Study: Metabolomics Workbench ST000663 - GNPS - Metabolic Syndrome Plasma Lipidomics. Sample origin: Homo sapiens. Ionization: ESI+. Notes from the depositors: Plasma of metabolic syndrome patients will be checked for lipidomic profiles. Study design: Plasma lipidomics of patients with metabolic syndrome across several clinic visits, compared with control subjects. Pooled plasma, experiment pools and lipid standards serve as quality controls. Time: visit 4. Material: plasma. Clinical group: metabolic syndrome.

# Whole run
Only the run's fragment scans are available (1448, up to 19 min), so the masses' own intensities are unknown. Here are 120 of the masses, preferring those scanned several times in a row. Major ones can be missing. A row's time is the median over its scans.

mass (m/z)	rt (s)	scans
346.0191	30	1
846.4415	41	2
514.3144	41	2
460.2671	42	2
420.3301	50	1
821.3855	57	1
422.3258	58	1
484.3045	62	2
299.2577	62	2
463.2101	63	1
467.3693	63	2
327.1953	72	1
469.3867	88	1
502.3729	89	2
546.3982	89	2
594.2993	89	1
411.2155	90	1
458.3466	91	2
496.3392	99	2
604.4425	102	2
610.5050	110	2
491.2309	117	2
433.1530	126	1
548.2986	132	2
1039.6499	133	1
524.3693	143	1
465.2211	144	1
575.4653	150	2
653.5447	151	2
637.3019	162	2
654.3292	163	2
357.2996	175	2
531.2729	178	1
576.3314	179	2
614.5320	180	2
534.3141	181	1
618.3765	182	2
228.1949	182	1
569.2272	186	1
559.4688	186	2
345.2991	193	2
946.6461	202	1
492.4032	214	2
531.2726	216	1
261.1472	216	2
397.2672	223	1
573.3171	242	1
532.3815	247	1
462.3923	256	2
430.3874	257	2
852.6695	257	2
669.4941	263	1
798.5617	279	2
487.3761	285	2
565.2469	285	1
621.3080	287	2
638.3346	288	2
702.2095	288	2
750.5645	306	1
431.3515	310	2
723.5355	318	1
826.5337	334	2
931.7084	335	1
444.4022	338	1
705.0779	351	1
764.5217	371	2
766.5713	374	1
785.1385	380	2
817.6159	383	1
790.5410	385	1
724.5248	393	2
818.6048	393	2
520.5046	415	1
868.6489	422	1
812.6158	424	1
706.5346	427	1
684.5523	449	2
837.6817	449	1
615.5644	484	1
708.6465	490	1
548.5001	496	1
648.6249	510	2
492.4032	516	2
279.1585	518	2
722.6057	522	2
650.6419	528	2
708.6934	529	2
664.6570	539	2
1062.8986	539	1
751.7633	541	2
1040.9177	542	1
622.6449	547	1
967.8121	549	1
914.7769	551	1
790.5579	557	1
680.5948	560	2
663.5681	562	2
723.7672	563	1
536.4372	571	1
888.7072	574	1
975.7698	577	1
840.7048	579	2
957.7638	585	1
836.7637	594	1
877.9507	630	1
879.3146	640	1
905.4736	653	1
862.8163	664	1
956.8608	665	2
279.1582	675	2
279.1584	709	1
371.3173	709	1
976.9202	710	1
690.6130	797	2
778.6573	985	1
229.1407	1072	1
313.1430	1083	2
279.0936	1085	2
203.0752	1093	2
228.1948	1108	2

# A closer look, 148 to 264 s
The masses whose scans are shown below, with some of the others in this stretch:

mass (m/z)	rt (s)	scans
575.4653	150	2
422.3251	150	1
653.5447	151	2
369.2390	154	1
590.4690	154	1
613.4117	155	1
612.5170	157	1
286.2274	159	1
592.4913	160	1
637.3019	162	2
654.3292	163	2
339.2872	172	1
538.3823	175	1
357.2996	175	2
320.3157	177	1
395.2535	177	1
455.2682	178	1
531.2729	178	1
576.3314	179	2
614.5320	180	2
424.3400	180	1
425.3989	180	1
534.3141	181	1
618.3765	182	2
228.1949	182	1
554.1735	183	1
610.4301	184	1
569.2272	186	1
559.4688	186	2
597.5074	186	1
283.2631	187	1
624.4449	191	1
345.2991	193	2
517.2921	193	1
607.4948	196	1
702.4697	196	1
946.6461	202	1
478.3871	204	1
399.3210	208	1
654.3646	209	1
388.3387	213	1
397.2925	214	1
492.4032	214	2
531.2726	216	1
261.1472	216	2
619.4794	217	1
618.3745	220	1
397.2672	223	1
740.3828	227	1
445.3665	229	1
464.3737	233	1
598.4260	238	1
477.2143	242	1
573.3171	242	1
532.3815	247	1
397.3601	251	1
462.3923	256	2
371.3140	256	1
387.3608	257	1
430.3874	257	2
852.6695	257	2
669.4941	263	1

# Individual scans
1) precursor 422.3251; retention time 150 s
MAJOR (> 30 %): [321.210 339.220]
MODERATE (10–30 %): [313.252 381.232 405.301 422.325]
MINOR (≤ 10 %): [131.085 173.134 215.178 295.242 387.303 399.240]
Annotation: Composition C25H44NO4+; not identified further. Some main peaks are unassigned, so the spectrum may be mixed.

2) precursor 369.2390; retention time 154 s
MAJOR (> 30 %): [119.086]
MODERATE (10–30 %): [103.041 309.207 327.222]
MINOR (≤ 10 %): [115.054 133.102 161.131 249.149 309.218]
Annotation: Small ions: 133.102 C10H13+, 119.086 C9H11+.

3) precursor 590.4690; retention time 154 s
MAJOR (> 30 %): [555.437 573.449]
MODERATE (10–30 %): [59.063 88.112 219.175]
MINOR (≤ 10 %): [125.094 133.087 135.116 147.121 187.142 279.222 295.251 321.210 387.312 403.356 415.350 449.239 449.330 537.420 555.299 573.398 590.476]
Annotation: Precursor loses H2O + NH3 to 555.437. Small ions: 88.112 C5H14N+.

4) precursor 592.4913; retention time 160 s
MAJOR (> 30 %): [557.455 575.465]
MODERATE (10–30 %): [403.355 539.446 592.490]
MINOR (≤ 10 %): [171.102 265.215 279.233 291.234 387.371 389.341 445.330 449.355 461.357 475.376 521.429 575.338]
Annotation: Likely formula C36H62O5 ([M+NH4]+, ion C36H66NO5+).
Peak formulas, by exact mass: 592.490 C36H66NO5+ (precursor); 575.465 C36H63O5+ (loss of NH3); 557.455 C36H61O4+ (loss of H2O + NH3); 539.446 C36H59O3+ (loss of 2 H2O + NH3); 475.376 C30H51O4+; 389.341 C26H45O2+; 279.233 C18H31O2+

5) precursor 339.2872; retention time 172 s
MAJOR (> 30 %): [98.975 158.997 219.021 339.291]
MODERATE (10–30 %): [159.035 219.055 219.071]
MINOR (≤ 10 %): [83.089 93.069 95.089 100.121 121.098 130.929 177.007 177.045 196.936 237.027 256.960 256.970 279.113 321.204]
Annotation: Best ion formula, uncertain: C21H39O3+. Possibly formed in the source. Some main peaks are unassigned, so the spectrum may be mixed.

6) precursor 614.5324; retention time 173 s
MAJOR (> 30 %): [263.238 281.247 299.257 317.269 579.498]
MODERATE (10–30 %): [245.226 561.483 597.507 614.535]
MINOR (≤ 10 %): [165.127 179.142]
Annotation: Composition C36H72NO6+; not identified further.
Peak formulas, by exact mass: 614.535 C36H72NO6+ (precursor); 597.507 C36H69O6+ (loss of NH3); 579.498 C36H67O5+ (loss of H2O + NH3); 317.269 C18H37O4+; 299.257 C18H35O3+; 281.247 C18H33O2+; 263.238 C18H31O+; 245.226 C18H29+

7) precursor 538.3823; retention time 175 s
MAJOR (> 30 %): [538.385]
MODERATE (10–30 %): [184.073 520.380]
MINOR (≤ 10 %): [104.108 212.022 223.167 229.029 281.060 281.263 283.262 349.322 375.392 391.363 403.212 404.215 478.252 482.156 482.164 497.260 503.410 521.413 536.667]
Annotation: lysophosphatidylcholine; LPC 19:0; C27H56NO7P; [M+H]+.
Peak formulas, by exact mass: 538.385 C27H57NO7P+ (precursor); 520.380 C27H55NO6P+ (loss of H2O); 283.262 C18H35O2+; 184.073 C5H15NO4P+; 104.108 C5H14NO+

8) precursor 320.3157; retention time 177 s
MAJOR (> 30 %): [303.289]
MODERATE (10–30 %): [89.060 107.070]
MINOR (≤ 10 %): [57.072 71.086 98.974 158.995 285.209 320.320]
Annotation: Tentatively 2-(2-tetradecoxyethoxy)ethanol, CCCCCCCCCCCCCCOCCOCCO or a related isomer (C18H38O3, [M+NH4]+).
Peak formulas, by exact mass: 320.320 C18H42NO3+ (precursor); 303.289 C18H39O3+ (loss of NH3); 107.070 C4H11O3+

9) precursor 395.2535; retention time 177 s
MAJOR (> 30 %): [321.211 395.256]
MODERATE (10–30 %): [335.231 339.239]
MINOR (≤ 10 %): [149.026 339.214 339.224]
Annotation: Best ion formula, uncertain: C21H40KO4+. Another ion of the same compound would help confirm this.

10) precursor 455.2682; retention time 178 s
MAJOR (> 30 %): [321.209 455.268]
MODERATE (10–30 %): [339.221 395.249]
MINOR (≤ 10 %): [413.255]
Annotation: Precursor loses C2H4O2 to 395.249. Ranked ion formulas (unconfirmed): C30H35N2O2+ 0.31.

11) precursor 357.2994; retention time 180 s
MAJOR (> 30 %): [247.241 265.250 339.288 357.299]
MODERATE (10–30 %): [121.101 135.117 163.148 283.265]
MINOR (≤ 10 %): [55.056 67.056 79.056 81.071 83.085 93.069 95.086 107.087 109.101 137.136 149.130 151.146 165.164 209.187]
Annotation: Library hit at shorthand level: MG 18:1 | C21H40O4 | [M+H]+. Double-bond position and branching are not determined.
Peak formulas, by exact mass: 357.299 C21H41O4+ (precursor); 339.288 C21H39O3+ (loss of H2O); 283.265 C18H35O2+ (loss of C3H6O2); 247.241 C18H31+; 165.164 C12H21+; 163.148 C12H19+; 135.117 C10H15+; 121.101 C9H13+; 109.101 C8H13+; 107.087 C8H11+; 95.086 C7H11+; 93.069 C7H9+; 83.085 C6H11+; 81.071 C6H9+

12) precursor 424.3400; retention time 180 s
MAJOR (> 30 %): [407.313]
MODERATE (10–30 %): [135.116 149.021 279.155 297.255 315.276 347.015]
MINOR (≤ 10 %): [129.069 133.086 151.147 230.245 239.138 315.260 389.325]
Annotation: Best ion formula, uncertain: C25H46NO4+. This spectrum alone may not be enough to confirm it.

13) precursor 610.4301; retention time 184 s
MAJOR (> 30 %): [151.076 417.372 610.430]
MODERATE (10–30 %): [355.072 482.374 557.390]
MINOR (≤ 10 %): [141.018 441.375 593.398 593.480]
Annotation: Composition C34H60NO8+; not identified further. Class: Prenol lipids.
Peak formulas, by exact mass: 610.430 C34H60NO8+ (precursor); 557.390 C30H55NO8+•; 482.374 C32H50O3+•; 441.375 C30H49O2+; 417.372 C28H49O2+; 151.076 C9H11O2+; 141.018 C6H5O4+

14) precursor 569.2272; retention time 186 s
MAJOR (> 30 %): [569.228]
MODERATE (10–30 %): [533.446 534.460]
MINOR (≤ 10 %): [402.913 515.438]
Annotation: Best ion formula, uncertain: C33H38KO6+. Another ion of the same compound would help confirm this.

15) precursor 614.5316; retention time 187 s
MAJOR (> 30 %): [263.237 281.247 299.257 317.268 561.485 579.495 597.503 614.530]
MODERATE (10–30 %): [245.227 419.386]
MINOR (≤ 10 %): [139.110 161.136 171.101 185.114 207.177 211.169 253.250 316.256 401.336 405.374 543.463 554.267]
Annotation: Composition C36H72NO6+; not identified further.
Peak formulas, by exact mass: 614.530 C36H72NO6+ (precursor); 561.485 C36H65O4+ (loss of 2 H2O + NH3); 543.463 C32H63O6+ (loss of C4H9N); 317.268 C18H37O4+; 299.257 C18H35O3+; 281.247 C18H33O2+; 263.237 C18H31O+; 245.227 C18H29+; 211.169 C13H23O2+; 171.101 C9H15O3+

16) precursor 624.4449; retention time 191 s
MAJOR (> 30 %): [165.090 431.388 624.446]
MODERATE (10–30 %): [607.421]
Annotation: Likely formula C35H58O8 ([M+NH4]+, ion C35H62NO8+). Class: Prenol lipids.
Structure candidates for C35H58O8 [M+NH4]+, most likely first: Cc1c(C)c2c(c(C)c1OC1OC(C(=O)O)C(O)C(O)C1O)CCC(C)(CCCC(C)CCCC(C)CCCC(C)C)O2 (in silico) 23%; other 77%
Peak formulas, by exact mass: 624.446 C35H62NO8+ (precursor); 607.421 C35H59O8+ (loss of NH3); 431.388 C29H51O2+

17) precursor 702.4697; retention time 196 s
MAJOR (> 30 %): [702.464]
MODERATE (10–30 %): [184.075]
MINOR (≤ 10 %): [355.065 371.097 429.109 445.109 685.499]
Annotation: Ranked ion formulas (unconfirmed): C37H69NO9P+ 0.11.

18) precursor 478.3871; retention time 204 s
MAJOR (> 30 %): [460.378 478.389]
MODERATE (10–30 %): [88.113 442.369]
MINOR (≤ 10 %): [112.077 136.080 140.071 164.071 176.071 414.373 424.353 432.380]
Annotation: Composition C29H52NO4+; not identified further.
Peak formulas, by exact mass: 478.389 C29H52NO4+ (precursor); 460.378 C29H50NO3+ (loss of H2O); 442.369 C29H48NO2+ (loss of 2 H2O); 414.373 C28H48NO+ (loss of CH2O2 + H2O); 176.071 C10H10NO2+; 164.071 C9H10NO2+; 140.071 C7H10NO2+; 112.077 C6H10NO+

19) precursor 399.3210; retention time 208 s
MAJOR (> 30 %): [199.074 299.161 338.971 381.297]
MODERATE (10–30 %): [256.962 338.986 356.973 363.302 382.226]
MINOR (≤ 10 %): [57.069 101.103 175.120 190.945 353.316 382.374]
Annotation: Precursor loses 2 H2O to 363.302. Small ions: 57.069 C4H9+.

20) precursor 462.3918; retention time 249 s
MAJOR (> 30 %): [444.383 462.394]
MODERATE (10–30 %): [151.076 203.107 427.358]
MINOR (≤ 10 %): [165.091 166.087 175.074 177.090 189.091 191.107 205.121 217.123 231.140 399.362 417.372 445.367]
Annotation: Best ion formula, uncertain: C29H52NO3+.
Peak formulas, by exact mass: 462.394 C29H52NO3+ (precursor); 445.367 C29H49O3+ (loss of NH3); 444.383 C29H50NO2+ (loss of H2O); 427.358 C29H47O2+ (loss of H2O + NH3); 399.362 C28H47O+ (loss of CH5NO2); 217.123 C14H17O2+; 203.107 C13H15O2+; 191.107 C12H15O2+; 177.090 C11H13O2+; 166.087 C9H12NO2+; 165.091 C10H13O2+; 151.076 C9H11O2+

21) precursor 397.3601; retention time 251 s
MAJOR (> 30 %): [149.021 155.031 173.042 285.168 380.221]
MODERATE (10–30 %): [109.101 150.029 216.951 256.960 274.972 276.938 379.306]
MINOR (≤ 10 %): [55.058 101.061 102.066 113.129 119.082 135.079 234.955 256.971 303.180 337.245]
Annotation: Small ions: 109.101 C8H13+, 102.066 C3H8N3O+.

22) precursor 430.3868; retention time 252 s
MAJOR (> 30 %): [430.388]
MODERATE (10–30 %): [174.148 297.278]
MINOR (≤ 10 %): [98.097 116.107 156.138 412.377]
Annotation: Likely formula C25H51NO4 ([M+H]+, ion C25H52NO4+).
Structure candidates for C25H51NO4 [M+H]+, most likely first: CCCCCCCCCCCCCCCC(=O)OC(C)CN(CC(C)O)CC(C)O (in silico) 17%; other 83%
Peak formulas, by exact mass: 430.388 C25H52NO4+ (precursor); 412.377 C25H50NO3+ (loss of H2O); 297.278 C19H37O2+; 174.148 C9H20NO2+; 156.138 C9H18NO+; 98.097 C6H12N+

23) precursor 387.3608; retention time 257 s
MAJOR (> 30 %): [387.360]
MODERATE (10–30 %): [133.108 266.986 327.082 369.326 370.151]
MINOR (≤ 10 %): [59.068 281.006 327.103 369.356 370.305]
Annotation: Best ion formula, uncertain: C27H47O+.

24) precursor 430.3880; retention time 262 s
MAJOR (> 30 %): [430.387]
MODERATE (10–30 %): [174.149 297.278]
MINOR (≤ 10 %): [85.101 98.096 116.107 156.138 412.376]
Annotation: Likely formula C25H51NO4 ([M+H]+, ion C25H52NO4+). Class: Fatty Acyls.
Structure candidates for C25H51NO4 [M+H]+, most likely first: CCCCCCCCCCCCCCCC(=O)OC(C)CN(CC(C)O)CC(C)O (in silico) 17%; other 83%
Peak formulas, by exact mass: 430.387 C25H52NO4+ (precursor); 297.278 C19H37O2+; 174.149 C9H20NO2+; 156.138 C9H18NO+; 116.107 C6H14NO+; 98.096 C6H12N+

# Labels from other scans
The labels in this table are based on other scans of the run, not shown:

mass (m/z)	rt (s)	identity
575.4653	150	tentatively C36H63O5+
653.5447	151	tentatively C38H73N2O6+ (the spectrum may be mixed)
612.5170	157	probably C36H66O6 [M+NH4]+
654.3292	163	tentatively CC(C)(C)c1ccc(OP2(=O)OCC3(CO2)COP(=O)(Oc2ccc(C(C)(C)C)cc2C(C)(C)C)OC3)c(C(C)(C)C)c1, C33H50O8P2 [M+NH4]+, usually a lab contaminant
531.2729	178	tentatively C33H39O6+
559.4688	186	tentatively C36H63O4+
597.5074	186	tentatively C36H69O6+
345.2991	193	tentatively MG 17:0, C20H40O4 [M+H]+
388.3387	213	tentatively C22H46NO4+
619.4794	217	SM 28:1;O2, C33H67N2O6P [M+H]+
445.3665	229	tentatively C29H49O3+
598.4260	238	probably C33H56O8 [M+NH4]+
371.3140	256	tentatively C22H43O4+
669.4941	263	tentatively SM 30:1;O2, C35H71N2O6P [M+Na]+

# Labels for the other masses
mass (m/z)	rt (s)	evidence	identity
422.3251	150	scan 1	probably C25H44NO4+ (the spectrum may be mixed)
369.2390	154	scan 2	not assigned
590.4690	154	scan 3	not assigned
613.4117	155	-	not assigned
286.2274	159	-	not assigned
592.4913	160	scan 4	probably C36H62O5 [M+NH4]+
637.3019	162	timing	probably [M+H]+ of the molecule that gives 654.3292 (C33H50O8P2), usually a lab contaminant
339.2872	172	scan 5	tentatively C21H39O3+ (the spectrum may be mixed)
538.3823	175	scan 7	LPC 19:0, C27H56NO7P [M+H]+
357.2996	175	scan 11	putatively MG 18:1, C21H40O4 [M+H]+
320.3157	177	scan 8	tentatively 2-(2-tetradecoxyethoxy)ethanol or an isomer, C18H38O3 [M+NH4]+, usually a lab contaminant
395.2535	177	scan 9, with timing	probably [M+K]+ of the molecule that gives 357.2996 (putatively MG 18:1)
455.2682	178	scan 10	not assigned
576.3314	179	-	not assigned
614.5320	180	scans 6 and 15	C36H72NO6+
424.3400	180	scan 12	tentatively C25H46NO4+
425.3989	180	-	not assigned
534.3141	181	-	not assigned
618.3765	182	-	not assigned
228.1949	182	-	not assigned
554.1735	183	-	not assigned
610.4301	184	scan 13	C34H60NO8+
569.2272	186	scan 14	tentatively C33H38KO6+
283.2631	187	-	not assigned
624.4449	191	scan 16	probably C35H58O8 [M+NH4]+
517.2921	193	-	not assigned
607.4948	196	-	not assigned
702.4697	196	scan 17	not assigned
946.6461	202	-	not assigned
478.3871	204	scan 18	C29H52NO4+
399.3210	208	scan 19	not assigned
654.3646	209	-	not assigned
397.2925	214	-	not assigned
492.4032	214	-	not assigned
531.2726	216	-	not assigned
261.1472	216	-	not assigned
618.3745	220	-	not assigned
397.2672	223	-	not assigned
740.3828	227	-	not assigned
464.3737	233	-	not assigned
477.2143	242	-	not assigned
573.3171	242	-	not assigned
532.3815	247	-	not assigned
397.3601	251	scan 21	not assigned
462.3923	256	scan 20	tentatively C29H52NO3+
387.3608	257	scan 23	tentatively C27H47O+
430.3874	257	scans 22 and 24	probably C25H51NO4 [M+H]+
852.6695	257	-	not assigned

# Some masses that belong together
- At 163 s, 2 masses probably come from one molecule, tentatively CC(C)(C)c1ccc(OP2(=O)OCC3(CO2)COP(=O)(Oc2ccc(C(C)(C)C)cc2C(C)(C)C)OC3)c(C(C)(C)C)c1 (C33H50O8P2), usually a lab contaminant: 654.3292 [M+NH4]+ and 637.3019 [M+H]+.
- At 175 s, 2 masses probably come from one molecule, putatively MG 18:1 (C21H40O4): 357.2996 [M+H]+ and 395.2535 [M+K]+.